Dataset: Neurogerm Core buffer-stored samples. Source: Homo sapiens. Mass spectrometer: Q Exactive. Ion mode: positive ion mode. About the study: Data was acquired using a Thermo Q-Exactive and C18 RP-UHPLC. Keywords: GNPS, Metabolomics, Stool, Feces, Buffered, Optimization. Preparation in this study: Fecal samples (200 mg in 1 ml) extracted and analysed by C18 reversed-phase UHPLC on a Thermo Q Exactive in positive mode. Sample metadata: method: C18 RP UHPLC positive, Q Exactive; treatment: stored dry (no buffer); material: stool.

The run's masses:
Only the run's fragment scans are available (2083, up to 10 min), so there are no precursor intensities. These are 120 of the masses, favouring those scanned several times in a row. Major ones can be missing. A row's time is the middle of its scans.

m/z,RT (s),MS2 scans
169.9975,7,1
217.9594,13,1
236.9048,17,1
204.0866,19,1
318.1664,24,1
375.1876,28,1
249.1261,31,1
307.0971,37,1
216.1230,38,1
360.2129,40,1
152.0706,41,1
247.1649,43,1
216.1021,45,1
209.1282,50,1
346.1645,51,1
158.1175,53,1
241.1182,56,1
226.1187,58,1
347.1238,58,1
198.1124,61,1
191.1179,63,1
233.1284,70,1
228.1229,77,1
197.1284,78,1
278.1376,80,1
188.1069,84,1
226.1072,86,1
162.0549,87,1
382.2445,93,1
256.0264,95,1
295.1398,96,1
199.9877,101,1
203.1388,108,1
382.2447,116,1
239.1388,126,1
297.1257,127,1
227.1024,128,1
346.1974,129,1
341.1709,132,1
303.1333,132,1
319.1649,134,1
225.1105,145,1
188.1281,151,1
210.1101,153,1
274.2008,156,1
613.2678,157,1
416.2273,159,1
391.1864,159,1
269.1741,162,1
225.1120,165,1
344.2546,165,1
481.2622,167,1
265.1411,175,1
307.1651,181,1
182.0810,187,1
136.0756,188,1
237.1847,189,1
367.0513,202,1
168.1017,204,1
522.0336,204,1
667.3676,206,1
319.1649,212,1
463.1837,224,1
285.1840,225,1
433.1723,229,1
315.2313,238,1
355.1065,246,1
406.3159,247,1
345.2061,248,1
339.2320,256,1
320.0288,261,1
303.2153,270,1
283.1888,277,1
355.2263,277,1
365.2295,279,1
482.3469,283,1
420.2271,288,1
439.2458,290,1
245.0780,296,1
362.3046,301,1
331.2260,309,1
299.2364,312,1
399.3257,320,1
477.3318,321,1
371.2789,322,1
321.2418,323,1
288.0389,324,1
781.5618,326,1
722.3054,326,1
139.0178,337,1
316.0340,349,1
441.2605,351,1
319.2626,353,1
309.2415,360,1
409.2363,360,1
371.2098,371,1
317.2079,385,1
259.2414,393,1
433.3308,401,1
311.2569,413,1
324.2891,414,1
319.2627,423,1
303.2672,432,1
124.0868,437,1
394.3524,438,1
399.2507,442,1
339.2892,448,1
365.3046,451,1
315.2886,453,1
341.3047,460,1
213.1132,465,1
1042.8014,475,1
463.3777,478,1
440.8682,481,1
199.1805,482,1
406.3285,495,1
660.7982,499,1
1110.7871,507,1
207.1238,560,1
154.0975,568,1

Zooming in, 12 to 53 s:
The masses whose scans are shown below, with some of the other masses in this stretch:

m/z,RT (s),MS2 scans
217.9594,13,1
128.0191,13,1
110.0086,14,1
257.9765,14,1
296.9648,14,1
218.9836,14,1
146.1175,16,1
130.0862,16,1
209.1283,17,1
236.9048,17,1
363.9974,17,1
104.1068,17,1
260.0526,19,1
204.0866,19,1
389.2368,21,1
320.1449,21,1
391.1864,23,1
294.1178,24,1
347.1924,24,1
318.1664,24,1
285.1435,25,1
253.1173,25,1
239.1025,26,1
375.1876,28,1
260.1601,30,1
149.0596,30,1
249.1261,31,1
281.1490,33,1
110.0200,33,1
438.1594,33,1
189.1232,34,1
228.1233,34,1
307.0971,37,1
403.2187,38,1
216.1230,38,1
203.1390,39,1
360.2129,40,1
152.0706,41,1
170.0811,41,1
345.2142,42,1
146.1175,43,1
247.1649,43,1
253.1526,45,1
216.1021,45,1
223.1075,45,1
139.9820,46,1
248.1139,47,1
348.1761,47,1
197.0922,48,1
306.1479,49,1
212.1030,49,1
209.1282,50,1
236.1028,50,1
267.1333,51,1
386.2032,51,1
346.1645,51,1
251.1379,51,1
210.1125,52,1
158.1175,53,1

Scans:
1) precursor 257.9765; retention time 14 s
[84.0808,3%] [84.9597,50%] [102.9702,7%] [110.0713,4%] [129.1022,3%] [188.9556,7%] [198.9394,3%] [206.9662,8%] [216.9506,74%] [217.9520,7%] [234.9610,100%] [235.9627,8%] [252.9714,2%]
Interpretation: Reads as inorganic or metal-containing ion. Estimated probability 0.80.

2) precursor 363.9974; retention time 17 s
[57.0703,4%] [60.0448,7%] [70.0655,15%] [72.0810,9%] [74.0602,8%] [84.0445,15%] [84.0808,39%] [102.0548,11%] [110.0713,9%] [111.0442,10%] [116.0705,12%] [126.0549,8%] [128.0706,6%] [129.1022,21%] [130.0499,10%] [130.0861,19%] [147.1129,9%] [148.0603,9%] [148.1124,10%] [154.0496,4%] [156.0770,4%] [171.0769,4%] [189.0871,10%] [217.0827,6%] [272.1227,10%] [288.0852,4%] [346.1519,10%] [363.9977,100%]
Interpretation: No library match. No formula scored well. By mass alone: 130.0861 C6H12NO2+, 129.1022 C6H13N2O+, 84.0808 C5H10N+, 84.0445 C4H6NO+, 70.0655 C4H8N+.

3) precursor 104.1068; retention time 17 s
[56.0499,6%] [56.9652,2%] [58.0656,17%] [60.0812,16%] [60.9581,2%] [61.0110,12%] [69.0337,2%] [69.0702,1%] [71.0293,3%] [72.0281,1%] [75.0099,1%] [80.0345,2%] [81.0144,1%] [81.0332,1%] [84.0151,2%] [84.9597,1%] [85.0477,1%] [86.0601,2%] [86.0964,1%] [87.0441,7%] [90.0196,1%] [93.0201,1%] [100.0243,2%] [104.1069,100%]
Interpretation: [M]+ of C5H14NO, probably Choline, C[N+](C)(C)CCO. Estimated probability 0.82. Class: Organonitrogen compounds.
Chance of each structure for C5H14NO [M]+: Choline, C[N+](C)(C)CCO (82%); none of these (18%)

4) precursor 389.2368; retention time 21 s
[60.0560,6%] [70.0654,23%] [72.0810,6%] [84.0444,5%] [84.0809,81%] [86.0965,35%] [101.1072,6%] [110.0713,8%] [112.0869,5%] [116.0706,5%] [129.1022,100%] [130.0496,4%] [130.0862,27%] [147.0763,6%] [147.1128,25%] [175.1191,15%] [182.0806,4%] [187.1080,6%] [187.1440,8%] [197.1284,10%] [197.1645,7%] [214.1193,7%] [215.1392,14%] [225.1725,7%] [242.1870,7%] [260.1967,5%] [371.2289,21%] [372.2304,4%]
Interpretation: Tentatively glutamylleucyllysine, CC(C)CC(NC(=O)C(N)CCC(=O)O)C(=O)NC(CCCCN)C(=O)O or a related isomer (C17H32N4O6, [M+H]+). Estimated probability 0.52. Class: Polypeptides.
Chance of each structure for C17H32N4O6 [M+H]+: glutamylleucyllysine, CC(C)CC(NC(=O)C(N)CCC(=O)O)C(=O)NC(CCCCN)C(=O)O (21%); leucylglutamyllysine, CC(C)CC(N)C(=O)NC(CCC(=O)O)C(=O)NC(CCCCN)C(=O)O (9%); glutamylisoleucyllysine, CCC(C)C(NC(=O)C(N)CCC(=O)O)C(=O)NC(CCCCN)C(=O)O (6%); IEK, CCC(C)C(N)C(=O)NC(CCC(=O)O)C(=O)NC(CCCCN)C(=O)O (4%); none of these (60%)

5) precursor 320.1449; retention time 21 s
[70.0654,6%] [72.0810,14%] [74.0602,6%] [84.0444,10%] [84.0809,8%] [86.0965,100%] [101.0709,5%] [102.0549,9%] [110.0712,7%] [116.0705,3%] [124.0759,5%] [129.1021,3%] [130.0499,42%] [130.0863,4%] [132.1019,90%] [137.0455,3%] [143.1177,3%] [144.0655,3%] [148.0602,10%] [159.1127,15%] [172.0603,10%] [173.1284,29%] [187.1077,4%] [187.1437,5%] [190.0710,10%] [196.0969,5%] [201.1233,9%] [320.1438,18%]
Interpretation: Best ion formula, uncertain: C12H22N3O7+. Estimated probability 0.68.

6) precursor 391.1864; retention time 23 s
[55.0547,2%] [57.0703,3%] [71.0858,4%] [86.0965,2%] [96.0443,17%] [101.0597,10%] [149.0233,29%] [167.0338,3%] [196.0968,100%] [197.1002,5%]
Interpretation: Best ion formula, uncertain: C20H27N2O6+. Estimated probability 0.51.

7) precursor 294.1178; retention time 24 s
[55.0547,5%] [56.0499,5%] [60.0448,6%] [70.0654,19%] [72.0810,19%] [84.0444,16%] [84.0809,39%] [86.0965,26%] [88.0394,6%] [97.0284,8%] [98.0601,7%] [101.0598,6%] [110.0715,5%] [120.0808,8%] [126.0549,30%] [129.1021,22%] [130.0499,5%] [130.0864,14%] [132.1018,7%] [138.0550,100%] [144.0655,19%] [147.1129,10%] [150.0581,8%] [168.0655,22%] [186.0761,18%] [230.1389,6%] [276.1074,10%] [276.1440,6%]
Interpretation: Tentatively N-Acetylmuramic Acid, CC(=O)NC1C(O)OC(CO)C(O)C1OC(C)C(=O)O (C11H19NO8, [M+H]+). Estimated probability 0.58. Class: Organooxygen compounds.
Chance of each structure for C11H19NO8 [M+H]+: N-Acetylmuramic Acid, CC(=O)NC1C(O)OC(CO)C(O)C1OC(C)C(=O)O (65%); none of these (35%)

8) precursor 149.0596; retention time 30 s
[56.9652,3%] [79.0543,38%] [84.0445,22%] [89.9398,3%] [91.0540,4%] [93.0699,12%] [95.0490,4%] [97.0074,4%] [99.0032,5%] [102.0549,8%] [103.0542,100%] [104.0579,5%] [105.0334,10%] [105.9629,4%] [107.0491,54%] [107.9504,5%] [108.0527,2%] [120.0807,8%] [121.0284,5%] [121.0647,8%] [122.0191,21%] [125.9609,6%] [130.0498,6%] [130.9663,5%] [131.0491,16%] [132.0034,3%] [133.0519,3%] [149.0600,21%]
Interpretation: C9H9O2+; most likely C9H8O2 as [M+H]+. No structure assigned. Estimated probability 0.72.

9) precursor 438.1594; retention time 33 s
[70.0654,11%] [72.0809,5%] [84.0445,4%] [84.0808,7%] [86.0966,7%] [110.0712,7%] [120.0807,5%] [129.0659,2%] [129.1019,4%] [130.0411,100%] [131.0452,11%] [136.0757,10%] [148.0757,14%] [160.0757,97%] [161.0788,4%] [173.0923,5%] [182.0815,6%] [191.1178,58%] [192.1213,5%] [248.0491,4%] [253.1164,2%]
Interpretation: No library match. Tentative formulas, best first: C22H24N5O3S+ 0.22. By mass alone: 136.0757 C8H10NO+, 110.0712 C5H8N3+, 86.0966 C5H12N+, 84.0808 C5H10N+, 70.0654 C4H8N+.

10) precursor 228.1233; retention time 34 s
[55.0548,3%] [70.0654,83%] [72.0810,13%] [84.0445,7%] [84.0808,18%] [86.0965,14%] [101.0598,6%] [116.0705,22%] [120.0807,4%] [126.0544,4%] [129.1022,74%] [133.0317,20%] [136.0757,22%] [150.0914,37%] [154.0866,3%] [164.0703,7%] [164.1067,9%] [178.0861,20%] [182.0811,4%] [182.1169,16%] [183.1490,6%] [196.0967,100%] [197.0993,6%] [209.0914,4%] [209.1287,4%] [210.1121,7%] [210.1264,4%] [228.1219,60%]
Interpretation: C11H18NO4+; most likely C11H17NO4 as [M+H]+. No structure assigned. Estimated probability 0.78.

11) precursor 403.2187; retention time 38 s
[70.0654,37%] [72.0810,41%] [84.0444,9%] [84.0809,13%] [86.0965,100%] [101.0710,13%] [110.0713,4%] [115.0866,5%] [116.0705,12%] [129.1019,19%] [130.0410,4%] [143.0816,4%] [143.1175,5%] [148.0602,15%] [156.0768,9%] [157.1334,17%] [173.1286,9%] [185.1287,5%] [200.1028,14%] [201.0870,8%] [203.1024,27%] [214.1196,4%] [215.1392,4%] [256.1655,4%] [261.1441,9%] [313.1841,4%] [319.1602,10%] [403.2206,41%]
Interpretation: C17H31N4O7+; most likely C17H30N4O7 as [M+H]+. No structure assigned. Estimated probability 0.80.

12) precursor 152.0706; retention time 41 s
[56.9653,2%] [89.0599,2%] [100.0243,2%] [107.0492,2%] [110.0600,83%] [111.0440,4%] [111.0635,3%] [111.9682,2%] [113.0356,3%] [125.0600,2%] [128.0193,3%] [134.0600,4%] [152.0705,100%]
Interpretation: C8H9NO2, seen as [M+H]+; assigned to Acetaminophen, CC(=O)Nc1ccc(O)cc1. Estimated probability 0.91. Class: Phenols.
Chance of each structure for C8H9NO2 [M+H]+: Acetaminophen, CC(=O)Nc1ccc(O)cc1 (91%); none of these (9%)

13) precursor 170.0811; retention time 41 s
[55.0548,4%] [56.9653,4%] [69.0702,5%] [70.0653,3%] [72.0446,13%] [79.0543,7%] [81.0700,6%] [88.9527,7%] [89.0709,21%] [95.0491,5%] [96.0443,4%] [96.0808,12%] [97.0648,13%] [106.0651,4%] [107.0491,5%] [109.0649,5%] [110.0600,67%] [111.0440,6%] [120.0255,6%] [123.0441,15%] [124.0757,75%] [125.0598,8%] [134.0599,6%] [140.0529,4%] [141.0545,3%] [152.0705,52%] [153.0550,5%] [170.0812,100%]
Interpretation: C8H12NO3+; most likely C8H11NO3 as [M+H]+. No structure assigned. Estimated probability 0.72.

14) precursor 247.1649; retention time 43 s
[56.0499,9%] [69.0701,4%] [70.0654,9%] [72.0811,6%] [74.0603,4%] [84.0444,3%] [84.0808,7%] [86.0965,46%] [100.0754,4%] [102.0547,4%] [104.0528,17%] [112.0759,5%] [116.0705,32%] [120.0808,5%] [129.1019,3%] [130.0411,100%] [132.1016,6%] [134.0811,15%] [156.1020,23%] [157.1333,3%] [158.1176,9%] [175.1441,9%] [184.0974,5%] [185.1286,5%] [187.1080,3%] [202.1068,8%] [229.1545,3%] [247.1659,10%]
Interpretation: Composition C11H23N2O4+; not identified further. Estimated probability 0.97. Class: Carboxylic acids and derivatives.

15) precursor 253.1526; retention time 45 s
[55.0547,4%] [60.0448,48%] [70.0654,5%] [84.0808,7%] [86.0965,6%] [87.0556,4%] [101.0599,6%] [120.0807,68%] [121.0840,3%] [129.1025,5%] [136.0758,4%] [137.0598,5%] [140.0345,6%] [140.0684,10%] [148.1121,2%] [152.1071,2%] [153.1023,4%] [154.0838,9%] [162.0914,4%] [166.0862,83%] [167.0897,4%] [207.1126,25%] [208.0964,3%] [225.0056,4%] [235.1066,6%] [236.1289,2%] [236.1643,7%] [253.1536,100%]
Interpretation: C11H22N2NaO3+; most likely C11H22N2O3 as [M+Na]+. No structure assigned. Estimated probability 0.96. Class: Carboxylic acids and derivatives.
Chance of each structure for C11H22N2O3 [M+Na]+: ValylIsoleucine, CCC(C)C(NC(=O)C(N)C(C)C)C(=O)O (5%); Valylleucine, CC(C)CC(NC(=O)C(N)C(C)C)C(=O)O (4%); H-Ile-Val-OH, CCC(C)C(N)C(=O)NC(C(=O)O)C(C)C (3%); Leucylvaline, CC(C)CC(N)C(=O)NC(C(=O)O)C(C)C (3%); none of these (85%)

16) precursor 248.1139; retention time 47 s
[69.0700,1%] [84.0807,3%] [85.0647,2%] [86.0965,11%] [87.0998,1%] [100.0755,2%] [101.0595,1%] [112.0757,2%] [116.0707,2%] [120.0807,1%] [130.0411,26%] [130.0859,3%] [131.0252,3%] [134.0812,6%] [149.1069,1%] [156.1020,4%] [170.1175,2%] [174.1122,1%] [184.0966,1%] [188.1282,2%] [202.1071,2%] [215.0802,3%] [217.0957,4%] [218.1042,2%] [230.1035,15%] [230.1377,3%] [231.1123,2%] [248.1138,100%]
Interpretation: C11H14N5O2+; most likely C11H13N5O2 as [M+H]+. No structure assigned. Estimated probability 0.75.

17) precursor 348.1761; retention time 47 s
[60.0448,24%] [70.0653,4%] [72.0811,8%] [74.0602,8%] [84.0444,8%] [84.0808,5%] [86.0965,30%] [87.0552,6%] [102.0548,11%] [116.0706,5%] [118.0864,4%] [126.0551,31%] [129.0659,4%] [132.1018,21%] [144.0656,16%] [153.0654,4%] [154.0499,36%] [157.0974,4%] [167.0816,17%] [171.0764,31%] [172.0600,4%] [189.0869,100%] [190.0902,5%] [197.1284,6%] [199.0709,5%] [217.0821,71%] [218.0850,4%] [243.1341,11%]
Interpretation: C14H26N3O7+; most likely C14H25N3O7 as [M+H]+. No structure assigned. Estimated probability 0.98. Class: Carboxylic acids and derivatives.
Chance of each structure for C14H25N3O7 [M+H]+: Ser-Glu-Leu, CC(C)CC(NC(=O)C(CCC(=O)O)NC(=O)C(N)CO)C(=O)O (24%); Ser-Glu-Ile, CCC(C)C(NC(=O)C(CCC(=O)O)NC(=O)C(N)CO)C(=O)O (7%); none of these (69%)

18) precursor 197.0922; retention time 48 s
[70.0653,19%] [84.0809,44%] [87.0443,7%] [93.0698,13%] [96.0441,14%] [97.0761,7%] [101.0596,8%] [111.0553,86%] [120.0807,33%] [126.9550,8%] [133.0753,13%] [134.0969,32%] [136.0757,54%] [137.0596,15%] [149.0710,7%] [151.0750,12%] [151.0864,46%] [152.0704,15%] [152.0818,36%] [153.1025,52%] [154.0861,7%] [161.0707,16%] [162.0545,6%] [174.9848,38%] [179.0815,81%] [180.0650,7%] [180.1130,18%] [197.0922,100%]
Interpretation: Composition C9H13N2O3+; not identified further. Estimated probability 0.97.

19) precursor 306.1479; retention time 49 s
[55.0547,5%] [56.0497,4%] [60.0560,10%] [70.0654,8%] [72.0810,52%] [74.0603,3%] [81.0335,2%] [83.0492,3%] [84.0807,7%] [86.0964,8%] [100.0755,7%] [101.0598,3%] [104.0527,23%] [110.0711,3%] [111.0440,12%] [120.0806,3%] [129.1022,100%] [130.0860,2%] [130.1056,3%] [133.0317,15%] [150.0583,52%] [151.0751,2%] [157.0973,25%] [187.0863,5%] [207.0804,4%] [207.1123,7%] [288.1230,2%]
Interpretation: C12H24N3O4S+; most likely C12H23N3O4S as [M+H]+. No structure assigned. Estimated probability 0.98. Class: Carboxylic acids and derivatives.
Chance of each structure for C12H23N3O4S [M+H]+: Val-Gly-Met, CSCCC(NC(=O)CNC(=O)C(N)C(C)C)C(=O)O (23%); Gly-Val-Met, CSCCC(NC(=O)C(NC(=O)CN)C(C)C)C(=O)O (10%); none of these (67%)

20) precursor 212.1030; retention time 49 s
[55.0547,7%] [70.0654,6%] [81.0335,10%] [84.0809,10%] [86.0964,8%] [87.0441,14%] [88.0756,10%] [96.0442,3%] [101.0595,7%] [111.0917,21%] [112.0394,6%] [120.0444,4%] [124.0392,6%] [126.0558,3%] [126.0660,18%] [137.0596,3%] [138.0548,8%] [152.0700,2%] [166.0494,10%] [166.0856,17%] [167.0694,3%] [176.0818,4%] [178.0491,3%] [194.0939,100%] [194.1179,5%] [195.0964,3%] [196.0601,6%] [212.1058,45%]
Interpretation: Best ion formula, uncertain: C9H14N3O3+.

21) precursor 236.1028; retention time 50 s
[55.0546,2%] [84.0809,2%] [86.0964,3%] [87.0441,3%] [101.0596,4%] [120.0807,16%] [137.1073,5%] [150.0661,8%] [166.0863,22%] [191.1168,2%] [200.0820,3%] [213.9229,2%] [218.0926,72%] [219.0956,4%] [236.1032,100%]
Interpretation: C11H14N3O3+; most likely C11H13N3O3 as [M+H]+. No structure assigned. Estimated probability 0.96. Class: Carboxylic acids and derivatives.
Chance of each structure for C11H13N3O3 [M+H]+: 4-[(2-oxo-1,3-dihydrobenzimidazol-5-yl)amino]butanoic acid, O=C(O)CCCNc1ccc2[nH]c(=O)[nH]c2c1 (49%); none of these (51%)

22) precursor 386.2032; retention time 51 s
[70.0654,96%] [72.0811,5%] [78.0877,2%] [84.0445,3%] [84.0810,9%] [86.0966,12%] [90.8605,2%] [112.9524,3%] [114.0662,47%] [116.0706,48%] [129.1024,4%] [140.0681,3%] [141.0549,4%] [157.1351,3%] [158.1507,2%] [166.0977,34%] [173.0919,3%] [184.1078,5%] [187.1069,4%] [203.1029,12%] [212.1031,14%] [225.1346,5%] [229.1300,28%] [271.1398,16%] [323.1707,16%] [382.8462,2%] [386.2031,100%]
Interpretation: Best ion formula, uncertain: C16H28N5O6+. Estimated probability 0.70. Class: Carboxylic acids and derivatives.

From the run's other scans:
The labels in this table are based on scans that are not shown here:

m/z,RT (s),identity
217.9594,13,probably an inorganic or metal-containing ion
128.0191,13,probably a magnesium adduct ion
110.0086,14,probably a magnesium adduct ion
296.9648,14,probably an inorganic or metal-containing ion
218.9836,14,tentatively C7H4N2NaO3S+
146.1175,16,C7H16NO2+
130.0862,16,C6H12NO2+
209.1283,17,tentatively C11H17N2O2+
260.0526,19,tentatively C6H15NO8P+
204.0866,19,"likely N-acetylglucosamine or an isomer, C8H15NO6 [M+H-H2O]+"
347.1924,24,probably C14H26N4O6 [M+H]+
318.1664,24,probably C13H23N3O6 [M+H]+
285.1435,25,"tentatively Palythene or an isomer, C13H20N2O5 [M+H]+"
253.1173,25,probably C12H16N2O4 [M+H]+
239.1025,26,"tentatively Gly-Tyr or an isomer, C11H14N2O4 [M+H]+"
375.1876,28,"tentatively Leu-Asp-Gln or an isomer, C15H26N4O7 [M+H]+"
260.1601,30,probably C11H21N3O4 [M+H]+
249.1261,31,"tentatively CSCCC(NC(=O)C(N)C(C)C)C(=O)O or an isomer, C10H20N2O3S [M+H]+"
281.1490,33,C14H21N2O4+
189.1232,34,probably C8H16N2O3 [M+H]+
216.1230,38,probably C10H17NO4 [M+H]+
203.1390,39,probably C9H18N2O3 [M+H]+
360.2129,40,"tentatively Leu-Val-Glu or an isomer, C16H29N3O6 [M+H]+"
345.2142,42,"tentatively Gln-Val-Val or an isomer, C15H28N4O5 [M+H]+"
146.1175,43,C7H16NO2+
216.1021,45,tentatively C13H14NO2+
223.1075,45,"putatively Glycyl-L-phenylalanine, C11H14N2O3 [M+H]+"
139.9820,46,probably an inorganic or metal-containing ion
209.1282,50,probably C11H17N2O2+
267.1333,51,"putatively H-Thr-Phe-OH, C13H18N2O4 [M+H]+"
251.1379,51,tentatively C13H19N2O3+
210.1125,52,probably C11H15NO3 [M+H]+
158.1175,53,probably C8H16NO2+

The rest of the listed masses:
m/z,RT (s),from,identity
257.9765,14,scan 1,probably an inorganic or metal-containing ion
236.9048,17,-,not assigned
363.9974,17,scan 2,not assigned
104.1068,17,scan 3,"likely Choline, C5H14NO [M]+"
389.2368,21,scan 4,"tentatively glutamylleucyllysine or an isomer, C17H32N4O6 [M+H]+"
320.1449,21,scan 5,tentatively C12H22N3O7+
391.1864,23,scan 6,tentatively C20H27N2O6+
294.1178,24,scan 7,"tentatively N-Acetylmuramic Acid, C11H19NO8 [M+H]+"
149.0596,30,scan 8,probably C9H8O2 [M+H]+
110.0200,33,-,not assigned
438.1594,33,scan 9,not assigned
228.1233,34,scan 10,probably C11H17NO4 [M+H]+
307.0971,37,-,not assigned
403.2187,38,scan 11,probably C17H30N4O7 [M+H]+
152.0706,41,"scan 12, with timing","Acetaminophen, C8H9NO2 [M+H]+, though it may just be [M+H-H2O]+ of the molecule that gives 170.0811 (C8H11NO3)"
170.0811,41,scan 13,probably C8H11NO3 [M+H]+
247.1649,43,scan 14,C11H23N2O4+
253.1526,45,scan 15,probably C11H22N2O3 [M+Na]+
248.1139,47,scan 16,probably C11H13N5O2 [M+H]+
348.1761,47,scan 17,probably C14H25N3O7 [M+H]+
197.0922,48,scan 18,C9H13N2O3+
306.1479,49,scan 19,probably C12H23N3O4S [M+H]+
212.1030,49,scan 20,tentatively C9H14N3O3+
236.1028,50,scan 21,probably C11H13N3O3 [M+H]+
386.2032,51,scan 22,tentatively C16H28N5O6+
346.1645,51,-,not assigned